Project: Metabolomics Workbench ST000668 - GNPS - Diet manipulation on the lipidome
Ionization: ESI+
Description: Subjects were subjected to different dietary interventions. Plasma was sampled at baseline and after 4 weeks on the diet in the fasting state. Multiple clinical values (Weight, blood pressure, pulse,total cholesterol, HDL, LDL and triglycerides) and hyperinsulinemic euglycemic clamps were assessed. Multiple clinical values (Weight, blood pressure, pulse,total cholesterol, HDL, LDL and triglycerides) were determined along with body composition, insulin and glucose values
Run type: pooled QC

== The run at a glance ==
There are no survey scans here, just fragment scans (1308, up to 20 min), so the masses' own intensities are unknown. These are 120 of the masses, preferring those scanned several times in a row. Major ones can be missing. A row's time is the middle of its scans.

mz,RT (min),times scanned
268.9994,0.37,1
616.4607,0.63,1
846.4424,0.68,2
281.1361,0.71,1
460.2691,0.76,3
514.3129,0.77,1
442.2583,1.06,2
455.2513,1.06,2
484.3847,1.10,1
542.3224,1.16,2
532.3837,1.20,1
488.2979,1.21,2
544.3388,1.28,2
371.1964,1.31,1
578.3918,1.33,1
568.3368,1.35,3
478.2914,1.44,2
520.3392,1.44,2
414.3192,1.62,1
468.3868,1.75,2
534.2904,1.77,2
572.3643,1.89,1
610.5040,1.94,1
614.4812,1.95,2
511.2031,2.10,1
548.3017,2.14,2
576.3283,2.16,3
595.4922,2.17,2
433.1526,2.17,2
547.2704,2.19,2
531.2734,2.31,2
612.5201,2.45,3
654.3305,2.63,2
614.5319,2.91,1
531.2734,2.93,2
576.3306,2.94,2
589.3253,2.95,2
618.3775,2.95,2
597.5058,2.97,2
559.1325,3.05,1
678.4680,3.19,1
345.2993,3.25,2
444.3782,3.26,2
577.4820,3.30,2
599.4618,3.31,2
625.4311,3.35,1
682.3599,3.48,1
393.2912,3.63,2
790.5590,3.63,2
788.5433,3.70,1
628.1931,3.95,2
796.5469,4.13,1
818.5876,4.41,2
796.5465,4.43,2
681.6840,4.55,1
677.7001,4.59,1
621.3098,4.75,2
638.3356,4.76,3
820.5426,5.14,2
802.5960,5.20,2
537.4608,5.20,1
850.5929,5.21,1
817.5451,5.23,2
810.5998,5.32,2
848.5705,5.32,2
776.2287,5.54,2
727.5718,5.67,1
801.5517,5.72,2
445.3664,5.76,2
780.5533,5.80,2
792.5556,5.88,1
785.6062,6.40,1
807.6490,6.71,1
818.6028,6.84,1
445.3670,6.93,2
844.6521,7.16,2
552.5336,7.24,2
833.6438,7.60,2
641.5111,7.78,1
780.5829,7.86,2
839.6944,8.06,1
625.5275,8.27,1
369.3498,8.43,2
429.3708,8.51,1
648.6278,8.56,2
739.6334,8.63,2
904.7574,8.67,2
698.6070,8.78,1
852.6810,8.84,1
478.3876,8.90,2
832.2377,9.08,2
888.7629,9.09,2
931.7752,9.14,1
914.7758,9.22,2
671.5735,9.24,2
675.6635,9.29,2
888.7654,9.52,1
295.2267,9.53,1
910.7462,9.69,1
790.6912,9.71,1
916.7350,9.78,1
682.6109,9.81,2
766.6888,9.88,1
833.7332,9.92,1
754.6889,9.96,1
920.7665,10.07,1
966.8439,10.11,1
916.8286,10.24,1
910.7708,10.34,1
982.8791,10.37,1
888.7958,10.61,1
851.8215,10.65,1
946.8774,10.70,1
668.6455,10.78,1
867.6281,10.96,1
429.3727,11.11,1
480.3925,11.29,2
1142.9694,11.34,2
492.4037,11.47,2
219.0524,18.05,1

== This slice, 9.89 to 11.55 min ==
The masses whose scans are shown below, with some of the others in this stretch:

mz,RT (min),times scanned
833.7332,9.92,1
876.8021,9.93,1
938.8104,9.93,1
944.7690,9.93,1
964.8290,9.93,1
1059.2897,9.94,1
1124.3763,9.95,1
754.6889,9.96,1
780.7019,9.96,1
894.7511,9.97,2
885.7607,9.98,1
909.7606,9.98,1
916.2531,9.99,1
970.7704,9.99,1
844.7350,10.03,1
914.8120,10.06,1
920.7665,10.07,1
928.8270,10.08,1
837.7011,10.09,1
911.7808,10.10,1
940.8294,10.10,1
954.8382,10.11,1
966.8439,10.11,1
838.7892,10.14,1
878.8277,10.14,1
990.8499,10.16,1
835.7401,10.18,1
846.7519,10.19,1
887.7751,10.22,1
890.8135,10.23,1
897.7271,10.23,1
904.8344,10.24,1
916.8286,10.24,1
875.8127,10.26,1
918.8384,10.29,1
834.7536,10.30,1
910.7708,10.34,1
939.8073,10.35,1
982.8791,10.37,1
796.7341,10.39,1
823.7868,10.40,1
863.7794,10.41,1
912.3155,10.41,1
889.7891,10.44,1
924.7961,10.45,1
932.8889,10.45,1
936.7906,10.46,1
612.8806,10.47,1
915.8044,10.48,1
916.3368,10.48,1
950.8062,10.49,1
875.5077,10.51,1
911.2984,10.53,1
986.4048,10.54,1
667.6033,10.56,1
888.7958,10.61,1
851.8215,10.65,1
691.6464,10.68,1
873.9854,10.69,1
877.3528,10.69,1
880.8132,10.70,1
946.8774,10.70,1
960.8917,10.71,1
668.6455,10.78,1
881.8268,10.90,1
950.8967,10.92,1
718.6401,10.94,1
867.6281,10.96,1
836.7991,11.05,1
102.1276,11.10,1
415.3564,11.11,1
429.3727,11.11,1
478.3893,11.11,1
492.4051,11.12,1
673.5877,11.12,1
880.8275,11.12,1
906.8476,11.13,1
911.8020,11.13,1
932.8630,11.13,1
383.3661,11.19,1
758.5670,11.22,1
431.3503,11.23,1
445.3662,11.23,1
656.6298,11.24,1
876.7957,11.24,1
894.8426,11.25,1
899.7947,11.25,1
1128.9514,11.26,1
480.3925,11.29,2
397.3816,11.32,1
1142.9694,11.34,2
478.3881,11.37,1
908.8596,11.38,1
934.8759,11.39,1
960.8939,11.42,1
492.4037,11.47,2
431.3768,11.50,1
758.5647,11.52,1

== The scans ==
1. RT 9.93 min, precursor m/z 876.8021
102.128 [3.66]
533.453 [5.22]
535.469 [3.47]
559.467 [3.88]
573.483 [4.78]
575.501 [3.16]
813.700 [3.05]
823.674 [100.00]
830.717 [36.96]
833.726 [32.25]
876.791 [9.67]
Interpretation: Tentative composition C55H106NO6+. This scan alone may not settle the call. Some main peaks are unassigned, so the spectrum may be mixed.

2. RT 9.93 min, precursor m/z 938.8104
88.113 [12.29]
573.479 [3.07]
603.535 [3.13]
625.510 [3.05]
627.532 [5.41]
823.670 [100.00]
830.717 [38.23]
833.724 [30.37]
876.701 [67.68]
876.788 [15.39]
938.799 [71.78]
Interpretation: Tentative composition C60H108NO6+. This scan alone may not settle the call.

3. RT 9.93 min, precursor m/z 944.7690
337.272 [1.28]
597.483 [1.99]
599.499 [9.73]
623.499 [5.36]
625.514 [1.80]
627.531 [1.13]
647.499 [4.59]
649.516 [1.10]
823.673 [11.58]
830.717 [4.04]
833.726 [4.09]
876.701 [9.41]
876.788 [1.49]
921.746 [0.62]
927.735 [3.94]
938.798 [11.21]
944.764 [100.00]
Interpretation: Composition C61H102NO6+; not identified further. (p = 0.97). Likely class: Glycerolipids.
Assigned peaks: 337.272: C21H37O3+ | 597.483: C39H65O4+ | 599.499: C39H67O4+ | 623.499: C41H67O4+ | 625.514: C41H69O4+ | 627.531: C41H71O4+ | 647.499: C43H67O4+ | 649.516: C43H69O4+ | 833.726: C55H95NO4+• | 876.701: C56H94NO6+ (C5H8 lost) | 944.764: C61H102NO6+ precursor

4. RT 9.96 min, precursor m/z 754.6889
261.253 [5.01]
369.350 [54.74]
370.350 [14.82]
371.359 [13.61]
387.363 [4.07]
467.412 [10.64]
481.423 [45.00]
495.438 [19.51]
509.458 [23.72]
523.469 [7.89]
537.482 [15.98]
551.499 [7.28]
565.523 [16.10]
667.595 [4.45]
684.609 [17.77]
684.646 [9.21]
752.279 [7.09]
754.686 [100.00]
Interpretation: Composition C46H92NO6+; not identified further. (p = 0.99). Likely class: Glycerolipids.
Assigned peaks: 369.350: C27H45+ | 387.363: C27H47O+ | 481.423: C30H57O4+ | 495.438: C31H59O4+ | 523.469: C33H63O4+ | 684.609: C41H82NO6+ (C5H10 lost) | 684.646: C42H86NO5+ (C4H6O lost) | 754.686: C46H92NO6+ precursor

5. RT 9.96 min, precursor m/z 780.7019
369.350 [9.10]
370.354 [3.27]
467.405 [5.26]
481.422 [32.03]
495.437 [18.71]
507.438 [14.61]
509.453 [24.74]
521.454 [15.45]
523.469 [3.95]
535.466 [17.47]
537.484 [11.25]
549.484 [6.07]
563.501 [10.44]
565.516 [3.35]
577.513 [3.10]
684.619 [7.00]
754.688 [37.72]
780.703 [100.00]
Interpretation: Composition C48H94NO6+; not identified further. (p = 0.97). Likely class: Glycerolipids.
Assigned peaks: 369.350: C27H45+ | 481.422: C30H57O4+ | 507.438: C32H59O4+ | 509.453: C32H61O4+ | 521.454: C33H61O4+ | 523.469: C33H63O4+ | 537.484: C34H65O4+ | 549.484: C35H65O4+ | 563.501: C36H67O4+ | 565.516: C36H69O4+ | 754.688: C46H92NO6+ (C2H2 lost) | 780.703: C48H94NO6+ precursor

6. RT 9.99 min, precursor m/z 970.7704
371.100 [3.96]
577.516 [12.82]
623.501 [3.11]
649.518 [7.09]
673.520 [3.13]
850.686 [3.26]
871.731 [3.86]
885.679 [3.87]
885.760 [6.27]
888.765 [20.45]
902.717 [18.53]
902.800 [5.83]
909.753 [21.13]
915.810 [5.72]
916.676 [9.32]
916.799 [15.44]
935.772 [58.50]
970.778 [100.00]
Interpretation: Tentative composition C63H102NO6+. What was isolated is the M+2 isotope of that ion.

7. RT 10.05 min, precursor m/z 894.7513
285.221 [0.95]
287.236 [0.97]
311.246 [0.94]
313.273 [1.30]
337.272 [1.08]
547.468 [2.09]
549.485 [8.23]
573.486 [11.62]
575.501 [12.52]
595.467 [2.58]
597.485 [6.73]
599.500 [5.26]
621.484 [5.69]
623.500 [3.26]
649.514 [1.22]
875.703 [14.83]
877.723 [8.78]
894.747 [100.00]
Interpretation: [M+NH4]+ of TG 54:7, C57H96O6 (rule-based lipid annotation).
Assigned peaks: 285.221: C20H29O+ | 287.236: C20H31O+ | 313.273: C19H37O3+ | 337.272: C21H37O3+ | 549.485: C35H65O4+ | 573.486: C37H65O4+ | 575.501: C37H67O4+ | 595.467: C39H63O4+ | 597.485: C39H65O4+ | 599.500: C39H67O4+ | 621.484: C41H65O4+ | 623.500: C41H67O4+ | 649.514: C43H69O4+ | 877.723: C57H97O6+ (NH3 lost) | 894.747: C57H100NO6+ precursor

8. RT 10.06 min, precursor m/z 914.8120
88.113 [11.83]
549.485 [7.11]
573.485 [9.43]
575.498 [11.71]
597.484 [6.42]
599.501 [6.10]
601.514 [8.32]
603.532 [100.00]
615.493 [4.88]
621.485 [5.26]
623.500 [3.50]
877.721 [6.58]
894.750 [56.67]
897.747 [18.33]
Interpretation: Tentative composition C58H108NO6+.
Assigned peaks: 549.485: C35H65O4+ | 573.485: C37H65O4+ | 599.501: C39H67O4+ | 601.514: C39H69O4+ | 603.532: C39H71O4+

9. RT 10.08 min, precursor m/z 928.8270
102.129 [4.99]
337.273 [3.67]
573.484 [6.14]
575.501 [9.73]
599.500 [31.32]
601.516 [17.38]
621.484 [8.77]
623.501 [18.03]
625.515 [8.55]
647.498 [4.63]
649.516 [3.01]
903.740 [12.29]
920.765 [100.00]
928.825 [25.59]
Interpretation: Tentative composition C59H110NO6+. Some main peaks are unassigned, so the spectrum may be mixed.

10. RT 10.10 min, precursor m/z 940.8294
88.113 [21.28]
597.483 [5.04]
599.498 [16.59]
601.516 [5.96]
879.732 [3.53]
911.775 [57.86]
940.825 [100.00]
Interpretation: Composition C60H110NO6+; not identified further. This scan alone may not settle the call.

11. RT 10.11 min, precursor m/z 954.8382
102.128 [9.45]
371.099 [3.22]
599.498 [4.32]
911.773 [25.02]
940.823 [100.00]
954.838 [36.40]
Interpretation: Tentative composition C61H110NO6+. What was isolated is the M+2 isotope of that ion.

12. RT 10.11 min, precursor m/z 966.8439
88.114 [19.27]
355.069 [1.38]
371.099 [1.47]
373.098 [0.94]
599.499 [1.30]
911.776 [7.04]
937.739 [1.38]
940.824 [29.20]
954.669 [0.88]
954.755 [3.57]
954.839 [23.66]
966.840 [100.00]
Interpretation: Tentative composition C62H112NO6+. This scan alone may not settle the call.

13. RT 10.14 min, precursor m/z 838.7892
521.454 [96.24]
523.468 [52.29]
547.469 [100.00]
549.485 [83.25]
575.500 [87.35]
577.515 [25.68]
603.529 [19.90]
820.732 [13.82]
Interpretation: Tentative composition C52H104NO6+. Some main peaks are unassigned, so the spectrum may be mixed.

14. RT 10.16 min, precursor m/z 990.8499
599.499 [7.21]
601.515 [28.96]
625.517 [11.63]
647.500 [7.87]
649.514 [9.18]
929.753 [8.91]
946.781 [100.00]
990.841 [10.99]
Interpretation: Tentative composition C64H112NO6+. This scan alone may not settle the call. (p = 0.70).
Assigned peaks: 601.515: C39H69O4+ | 625.517: C41H69O4+ | 647.500: C43H67O4+ | 649.514: C43H69O4+ | 946.781: C61H104NO6+ (C3H8 lost) | 990.841: C64H112NO6+ precursor

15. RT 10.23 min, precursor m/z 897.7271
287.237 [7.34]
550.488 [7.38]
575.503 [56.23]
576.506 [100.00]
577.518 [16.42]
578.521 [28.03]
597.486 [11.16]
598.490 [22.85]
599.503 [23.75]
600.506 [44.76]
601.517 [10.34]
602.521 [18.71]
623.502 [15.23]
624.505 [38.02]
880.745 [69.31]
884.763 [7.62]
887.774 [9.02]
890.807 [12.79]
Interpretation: Composition C55H102KO6+; not identified further. Another ion of the same compound would help confirm this.

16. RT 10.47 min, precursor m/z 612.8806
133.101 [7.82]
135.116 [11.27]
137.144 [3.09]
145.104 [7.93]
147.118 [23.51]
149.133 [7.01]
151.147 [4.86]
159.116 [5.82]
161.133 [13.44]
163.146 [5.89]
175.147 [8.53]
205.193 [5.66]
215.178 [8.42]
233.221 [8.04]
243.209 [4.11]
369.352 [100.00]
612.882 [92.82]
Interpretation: Small ions: 161.133 C12H17+, 159.116 C12H15+, 149.133 C11H17+, 135.116 C10H15+, 133.101 C10H13+.

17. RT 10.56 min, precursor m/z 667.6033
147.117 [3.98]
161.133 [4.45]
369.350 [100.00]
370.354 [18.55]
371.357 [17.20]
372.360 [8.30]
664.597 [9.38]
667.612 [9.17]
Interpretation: Formula candidates: C45H79O3+, score 0.26.

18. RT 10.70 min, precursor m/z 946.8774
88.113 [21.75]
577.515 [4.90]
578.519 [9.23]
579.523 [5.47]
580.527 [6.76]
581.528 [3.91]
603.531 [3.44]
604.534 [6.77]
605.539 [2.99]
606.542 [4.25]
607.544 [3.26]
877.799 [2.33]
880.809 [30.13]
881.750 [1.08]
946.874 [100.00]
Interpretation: Composition C60H116NO6+; not identified further. (p = 1.00). Likely class: Glycerolipids.
Assigned peaks: 577.515: C37H69O4+ | 580.527: C36H70NO4+ | 603.531: C39H71O4+ | 606.542: C38H72NO4+ | 880.809: C58H106NO4+ | 946.874: C60H116NO6+ precursor

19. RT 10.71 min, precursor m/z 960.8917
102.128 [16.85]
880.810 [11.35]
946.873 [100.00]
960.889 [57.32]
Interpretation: Tentative composition C61H118NO6+. (p = 0.80).
Assigned peaks: 880.810: C58H106NO4+ | 946.873: C60H116NO6+ (CH2 lost) | 960.889: C61H118NO6+ precursor

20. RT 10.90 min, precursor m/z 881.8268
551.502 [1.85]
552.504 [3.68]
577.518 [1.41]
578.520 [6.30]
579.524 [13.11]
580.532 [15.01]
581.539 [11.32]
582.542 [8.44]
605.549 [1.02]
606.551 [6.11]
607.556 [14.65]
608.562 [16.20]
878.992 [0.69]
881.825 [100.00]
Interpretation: Tentative composition C54H109N2O6+. Another ion of the same compound would help confirm this.

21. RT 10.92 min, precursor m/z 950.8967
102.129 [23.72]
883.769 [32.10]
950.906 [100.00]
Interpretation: Tentative composition C60H118NO6+. What was isolated is the M+2 isotope of that ion.

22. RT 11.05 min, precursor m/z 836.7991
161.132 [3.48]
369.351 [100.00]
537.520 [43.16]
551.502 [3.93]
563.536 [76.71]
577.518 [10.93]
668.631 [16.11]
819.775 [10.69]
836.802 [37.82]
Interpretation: Tentative composition C53H106NO5+.
Assigned peaks: 369.351: C27H45+ | 537.520: C35H69O3+ | 563.536: C37H71O3+ | 819.775: C53H103O5+ (NH3 lost) | 836.802: C53H106NO5+ precursor

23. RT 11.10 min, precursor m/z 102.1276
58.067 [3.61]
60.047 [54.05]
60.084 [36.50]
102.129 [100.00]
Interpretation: Tentative composition C6H16N+. Possibly formed in the source.

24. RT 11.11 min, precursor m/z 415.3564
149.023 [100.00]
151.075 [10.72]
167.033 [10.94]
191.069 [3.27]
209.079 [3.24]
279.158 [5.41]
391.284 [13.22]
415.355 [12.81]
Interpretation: Composition C28H47O2+; not identified further. This scan alone may not settle the call. Some main peaks are unassigned, so the spectrum may be mixed.

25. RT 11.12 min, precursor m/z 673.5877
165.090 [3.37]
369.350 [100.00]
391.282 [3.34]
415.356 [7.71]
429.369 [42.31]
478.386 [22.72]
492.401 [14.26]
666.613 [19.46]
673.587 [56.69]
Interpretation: Formula candidates: C42H77N2O4+, score 0.13.

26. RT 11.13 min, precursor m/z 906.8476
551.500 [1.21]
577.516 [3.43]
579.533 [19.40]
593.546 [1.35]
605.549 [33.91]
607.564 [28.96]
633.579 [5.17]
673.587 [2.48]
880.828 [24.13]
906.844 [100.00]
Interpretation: Composition C57H112NO6+; not identified further. (p = 1.00). Likely class: Glycerolipids.
Assigned peaks: 577.516: C37H69O4+ | 579.533: C37H71O4+ | 605.549: C39H73O4+ | 607.564: C39H75O4+ | 633.579: C41H77O4+ | 880.828: C55H110NO6+ (C2H2 lost) | 906.844: C57H112NO6+ precursor

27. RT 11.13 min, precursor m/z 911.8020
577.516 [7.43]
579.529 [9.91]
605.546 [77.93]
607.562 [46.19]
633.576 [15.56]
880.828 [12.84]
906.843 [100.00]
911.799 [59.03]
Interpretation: Composition C57H108NaO6+; not identified further. (p = 0.95). Likely class: Glycerolipids. Another ion of the same compound would help confirm this.
Assigned peaks: 579.529: C35H72NaO4+ | 633.576: C39H78NaO4+ | 911.799: C57H108NaO6+ precursor

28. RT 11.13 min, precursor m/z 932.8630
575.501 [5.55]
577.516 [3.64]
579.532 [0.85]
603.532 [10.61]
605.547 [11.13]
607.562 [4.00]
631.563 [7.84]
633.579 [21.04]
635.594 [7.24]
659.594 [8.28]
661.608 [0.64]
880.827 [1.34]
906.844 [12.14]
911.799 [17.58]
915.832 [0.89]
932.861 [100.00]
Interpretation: Composition C59H114NO6+; not identified further. (p = 0.97). Likely class: Glycerolipids.
Assigned peaks: 575.501: C37H67O4+ | 577.516: C37H69O4+ | 579.532: C37H71O4+ | 603.532: C39H71O4+ | 605.547: C39H73O4+ | 607.562: C39H75O4+ | 631.563: C41H75O4+ | 633.579: C41H77O4+ | 635.594: C41H79O4+ | 659.594: C43H79O4+ | 880.827: C55H110NO6+ (C4H4 lost) | 906.844: C57H112NO6+ (C2H2 lost) | 915.832: C59H111O6+ (NH3 lost) | 932.861: C59H114NO6+ precursor

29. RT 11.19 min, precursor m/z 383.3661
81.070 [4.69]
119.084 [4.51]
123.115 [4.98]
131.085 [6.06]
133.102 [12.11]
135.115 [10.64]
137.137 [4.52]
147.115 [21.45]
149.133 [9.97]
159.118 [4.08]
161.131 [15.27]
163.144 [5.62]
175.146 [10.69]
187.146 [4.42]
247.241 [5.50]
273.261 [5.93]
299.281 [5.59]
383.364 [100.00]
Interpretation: Composition C28H47+; not identified further.

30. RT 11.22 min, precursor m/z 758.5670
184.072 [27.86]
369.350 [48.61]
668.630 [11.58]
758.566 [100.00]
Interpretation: phosphatidylcholine; PC 34:2; C42H80NO8P; [M+H]+.
Assigned peaks: 184.072: C5H15NO4P+ | 369.350: C27H45+ | 758.566: C42H81NO8P+ precursor

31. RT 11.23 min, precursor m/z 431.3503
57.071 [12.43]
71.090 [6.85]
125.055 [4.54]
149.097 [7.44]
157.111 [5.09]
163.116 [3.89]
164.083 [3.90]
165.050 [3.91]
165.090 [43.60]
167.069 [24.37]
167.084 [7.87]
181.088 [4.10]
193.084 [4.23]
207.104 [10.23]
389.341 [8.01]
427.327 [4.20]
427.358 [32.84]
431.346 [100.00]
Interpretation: Neutral losses: C2H2O to 389.341.

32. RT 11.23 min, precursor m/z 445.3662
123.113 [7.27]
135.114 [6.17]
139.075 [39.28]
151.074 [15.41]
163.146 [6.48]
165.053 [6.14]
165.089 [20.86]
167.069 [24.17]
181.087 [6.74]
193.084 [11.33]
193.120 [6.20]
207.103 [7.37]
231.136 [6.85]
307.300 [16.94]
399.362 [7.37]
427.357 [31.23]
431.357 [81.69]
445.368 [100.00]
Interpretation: Tentative composition C29H49O3+. (p = 0.81).
Assigned peaks: 139.075: C8H11O2+ | 151.074: C9H11O2+ | 165.053: C9H9O3+ | 167.069: C9H11O3+ | 307.300: C21H39O+ | 399.362: C28H47O+ (CH2O2 lost) | 427.357: C29H47O2+ (H2O lost) | 445.368: C29H49O3+ precursor

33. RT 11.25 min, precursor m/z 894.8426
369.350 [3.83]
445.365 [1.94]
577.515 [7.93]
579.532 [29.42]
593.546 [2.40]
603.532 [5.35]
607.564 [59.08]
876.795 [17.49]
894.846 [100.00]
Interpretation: Level 3: TG 53:0 | C56H108O6 | [M+NH4]+.
Assigned peaks: 369.350: C27H45+ | 579.532: C37H71O4+ | 593.546: C38H73O4+ | 607.564: C39H75O4+ | 894.846: C56H112NO6+ precursor

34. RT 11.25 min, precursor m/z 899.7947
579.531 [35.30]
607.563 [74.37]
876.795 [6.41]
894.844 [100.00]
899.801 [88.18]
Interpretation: Appears at about the same time as scan 33, and together they fit one molecule, C56H108O6, as [M+NH4]+ there and [M+Na]+ here. So this ion is probably C56H108NaO6+.

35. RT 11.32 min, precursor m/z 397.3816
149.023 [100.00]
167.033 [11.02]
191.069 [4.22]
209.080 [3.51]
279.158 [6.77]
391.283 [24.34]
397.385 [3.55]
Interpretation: Tentative composition C29H49+. This scan alone may not settle the call. Some main peaks are unassigned, so the spectrum may be mixed.

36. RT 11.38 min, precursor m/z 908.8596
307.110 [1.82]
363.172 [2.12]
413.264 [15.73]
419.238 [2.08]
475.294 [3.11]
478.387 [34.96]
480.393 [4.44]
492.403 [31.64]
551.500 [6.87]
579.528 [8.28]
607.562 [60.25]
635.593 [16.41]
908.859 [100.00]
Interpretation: Composition C57H114NO6+; not identified further. (p = 1.00). Likely class: Glycerolipids.
Assigned peaks: 478.387: C29H52NO4+ | 492.403: C30H54NO4+ | 551.500: C35H67O4+ | 607.562: C39H75O4+ | 635.593: C41H79O4+ | 908.859: C57H114NO6+ precursor

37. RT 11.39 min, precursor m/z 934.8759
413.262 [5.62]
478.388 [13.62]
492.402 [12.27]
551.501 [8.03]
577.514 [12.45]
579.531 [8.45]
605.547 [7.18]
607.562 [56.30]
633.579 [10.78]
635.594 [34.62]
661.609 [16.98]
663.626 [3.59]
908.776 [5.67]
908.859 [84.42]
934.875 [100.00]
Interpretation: Composition C59H116NO6+; not identified further. (p = 0.94). Likely class: Glycerolipids.
Assigned peaks: 478.388: C29H52NO4+ | 492.402: C30H54NO4+ | 551.501: C35H67O4+ | 579.531: C37H71O4+ | 605.547: C39H73O4+ | 607.562: C39H75O4+ | 633.579: C41H77O4+ | 635.594: C41H79O4+ | 661.609: C43H81O4+ | 663.626: C43H83O4+ | 908.859: C57H114NO6+ (C2H2 lost) | 934.875: C59H116NO6+ precursor

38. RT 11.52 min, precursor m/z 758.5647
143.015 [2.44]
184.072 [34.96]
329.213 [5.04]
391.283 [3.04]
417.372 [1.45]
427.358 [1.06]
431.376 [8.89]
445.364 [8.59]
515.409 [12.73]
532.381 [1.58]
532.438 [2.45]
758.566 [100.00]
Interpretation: Lipid: PC 34:2 (C42H80NO8P, [M+H]+).
Assigned peaks: 184.072: C5H15NO4P+ | 329.213: C24H27N+• | 391.283: C24H39O4+ | 417.372: C28H49O2+ | 431.376: C28H49NO2+• | 758.566: C42H81NO8P+ precursor

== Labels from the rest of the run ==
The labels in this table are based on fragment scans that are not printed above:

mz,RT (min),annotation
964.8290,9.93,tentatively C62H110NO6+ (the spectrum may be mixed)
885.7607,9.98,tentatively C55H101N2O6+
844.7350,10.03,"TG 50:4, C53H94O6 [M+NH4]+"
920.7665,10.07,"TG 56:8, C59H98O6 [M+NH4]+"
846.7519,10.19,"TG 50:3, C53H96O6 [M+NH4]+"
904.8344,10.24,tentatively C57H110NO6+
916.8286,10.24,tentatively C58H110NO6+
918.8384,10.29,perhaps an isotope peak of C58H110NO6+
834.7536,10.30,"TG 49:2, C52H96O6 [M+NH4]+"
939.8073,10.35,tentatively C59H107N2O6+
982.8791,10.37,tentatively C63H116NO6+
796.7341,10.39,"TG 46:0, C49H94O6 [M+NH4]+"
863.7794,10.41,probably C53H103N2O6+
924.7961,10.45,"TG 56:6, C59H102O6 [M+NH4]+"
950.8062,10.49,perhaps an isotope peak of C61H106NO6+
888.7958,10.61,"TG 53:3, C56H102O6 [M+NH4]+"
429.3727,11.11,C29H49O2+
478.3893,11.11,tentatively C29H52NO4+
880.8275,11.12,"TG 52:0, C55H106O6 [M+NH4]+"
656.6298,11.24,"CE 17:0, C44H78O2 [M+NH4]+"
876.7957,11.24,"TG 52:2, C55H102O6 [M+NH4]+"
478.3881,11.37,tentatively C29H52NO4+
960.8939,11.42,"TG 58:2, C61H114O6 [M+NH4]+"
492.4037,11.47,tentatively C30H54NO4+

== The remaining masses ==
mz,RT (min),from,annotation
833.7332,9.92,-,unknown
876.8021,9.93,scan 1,tentatively C55H106NO6+ (the spectrum may be mixed)
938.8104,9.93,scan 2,tentatively C60H108NO6+
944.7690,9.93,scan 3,C61H102NO6+
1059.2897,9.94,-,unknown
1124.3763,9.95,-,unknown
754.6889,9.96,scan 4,C46H92NO6+
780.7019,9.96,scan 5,C48H94NO6+
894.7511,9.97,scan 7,"TG 54:7, C57H96O6 [M+NH4]+"
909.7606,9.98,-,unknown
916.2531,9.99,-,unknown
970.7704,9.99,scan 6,perhaps an isotope peak of C63H102NO6+
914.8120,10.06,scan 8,tentatively C58H108NO6+
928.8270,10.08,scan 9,tentatively C59H110NO6+ (the spectrum may be mixed)
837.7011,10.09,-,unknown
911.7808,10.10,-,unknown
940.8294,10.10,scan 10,probably C60H110NO6+
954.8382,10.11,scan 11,perhaps an isotope peak of C61H110NO6+
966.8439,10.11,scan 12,tentatively C62H112NO6+
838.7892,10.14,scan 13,tentatively C52H104NO6+ (the spectrum may be mixed)
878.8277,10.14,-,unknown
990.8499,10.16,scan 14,tentatively C64H112NO6+
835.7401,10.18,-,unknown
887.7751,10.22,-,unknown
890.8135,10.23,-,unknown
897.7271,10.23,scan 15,probably C55H102KO6+
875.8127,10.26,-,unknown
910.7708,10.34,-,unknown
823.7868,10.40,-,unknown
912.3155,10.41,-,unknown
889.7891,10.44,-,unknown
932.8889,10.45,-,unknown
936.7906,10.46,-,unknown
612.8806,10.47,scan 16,unknown
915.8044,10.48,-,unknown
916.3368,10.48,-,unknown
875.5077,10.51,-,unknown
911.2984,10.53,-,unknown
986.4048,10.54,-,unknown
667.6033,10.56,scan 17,unknown
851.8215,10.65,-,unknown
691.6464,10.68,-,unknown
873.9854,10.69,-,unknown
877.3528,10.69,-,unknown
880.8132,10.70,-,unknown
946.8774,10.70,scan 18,C60H116NO6+
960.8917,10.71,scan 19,tentatively C61H118NO6+
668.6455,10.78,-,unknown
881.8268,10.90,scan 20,tentatively C54H109N2O6+
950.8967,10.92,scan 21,perhaps an isotope peak of C60H118NO6+
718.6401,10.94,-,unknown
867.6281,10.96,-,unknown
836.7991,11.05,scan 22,tentatively C53H106NO5+
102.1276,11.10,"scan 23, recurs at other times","tentatively C6H16N+ (perhaps background, or a peak's tail)"
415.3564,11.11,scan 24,probably C28H47O2+ (the spectrum may be mixed)
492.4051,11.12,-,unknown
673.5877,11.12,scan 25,unknown
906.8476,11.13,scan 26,C57H112NO6+
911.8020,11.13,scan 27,probably C57H108NaO6+
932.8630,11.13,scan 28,C59H114NO6+
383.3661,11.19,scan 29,probably C28H47+
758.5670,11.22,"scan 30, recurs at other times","PC 34:2, C42H80NO8P [M+H]+ (perhaps background, or a peak's tail)"
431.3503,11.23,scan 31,unknown
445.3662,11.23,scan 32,tentatively C29H49O3+
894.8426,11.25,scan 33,"TG 53:0, C56H108O6 [M+NH4]+"
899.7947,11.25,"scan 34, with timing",probably [M+Na]+ of the molecule that gives 894.8426 (TG 53:0)
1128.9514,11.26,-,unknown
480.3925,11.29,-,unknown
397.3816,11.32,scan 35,tentatively C29H49+ (the spectrum may be mixed)
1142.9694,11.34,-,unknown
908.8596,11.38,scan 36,C57H114NO6+
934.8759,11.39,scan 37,C59H116NO6+
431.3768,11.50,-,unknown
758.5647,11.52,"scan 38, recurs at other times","PC 34:2, C42H80NO8P [M+H]+ (perhaps background, or a peak's tail)"

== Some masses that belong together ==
- At 11.25 min, 2 masses probably come from one molecule, TG 53:0 (C56H108O6): 894.8426 [M+NH4]+ and 899.7947 [M+Na]+.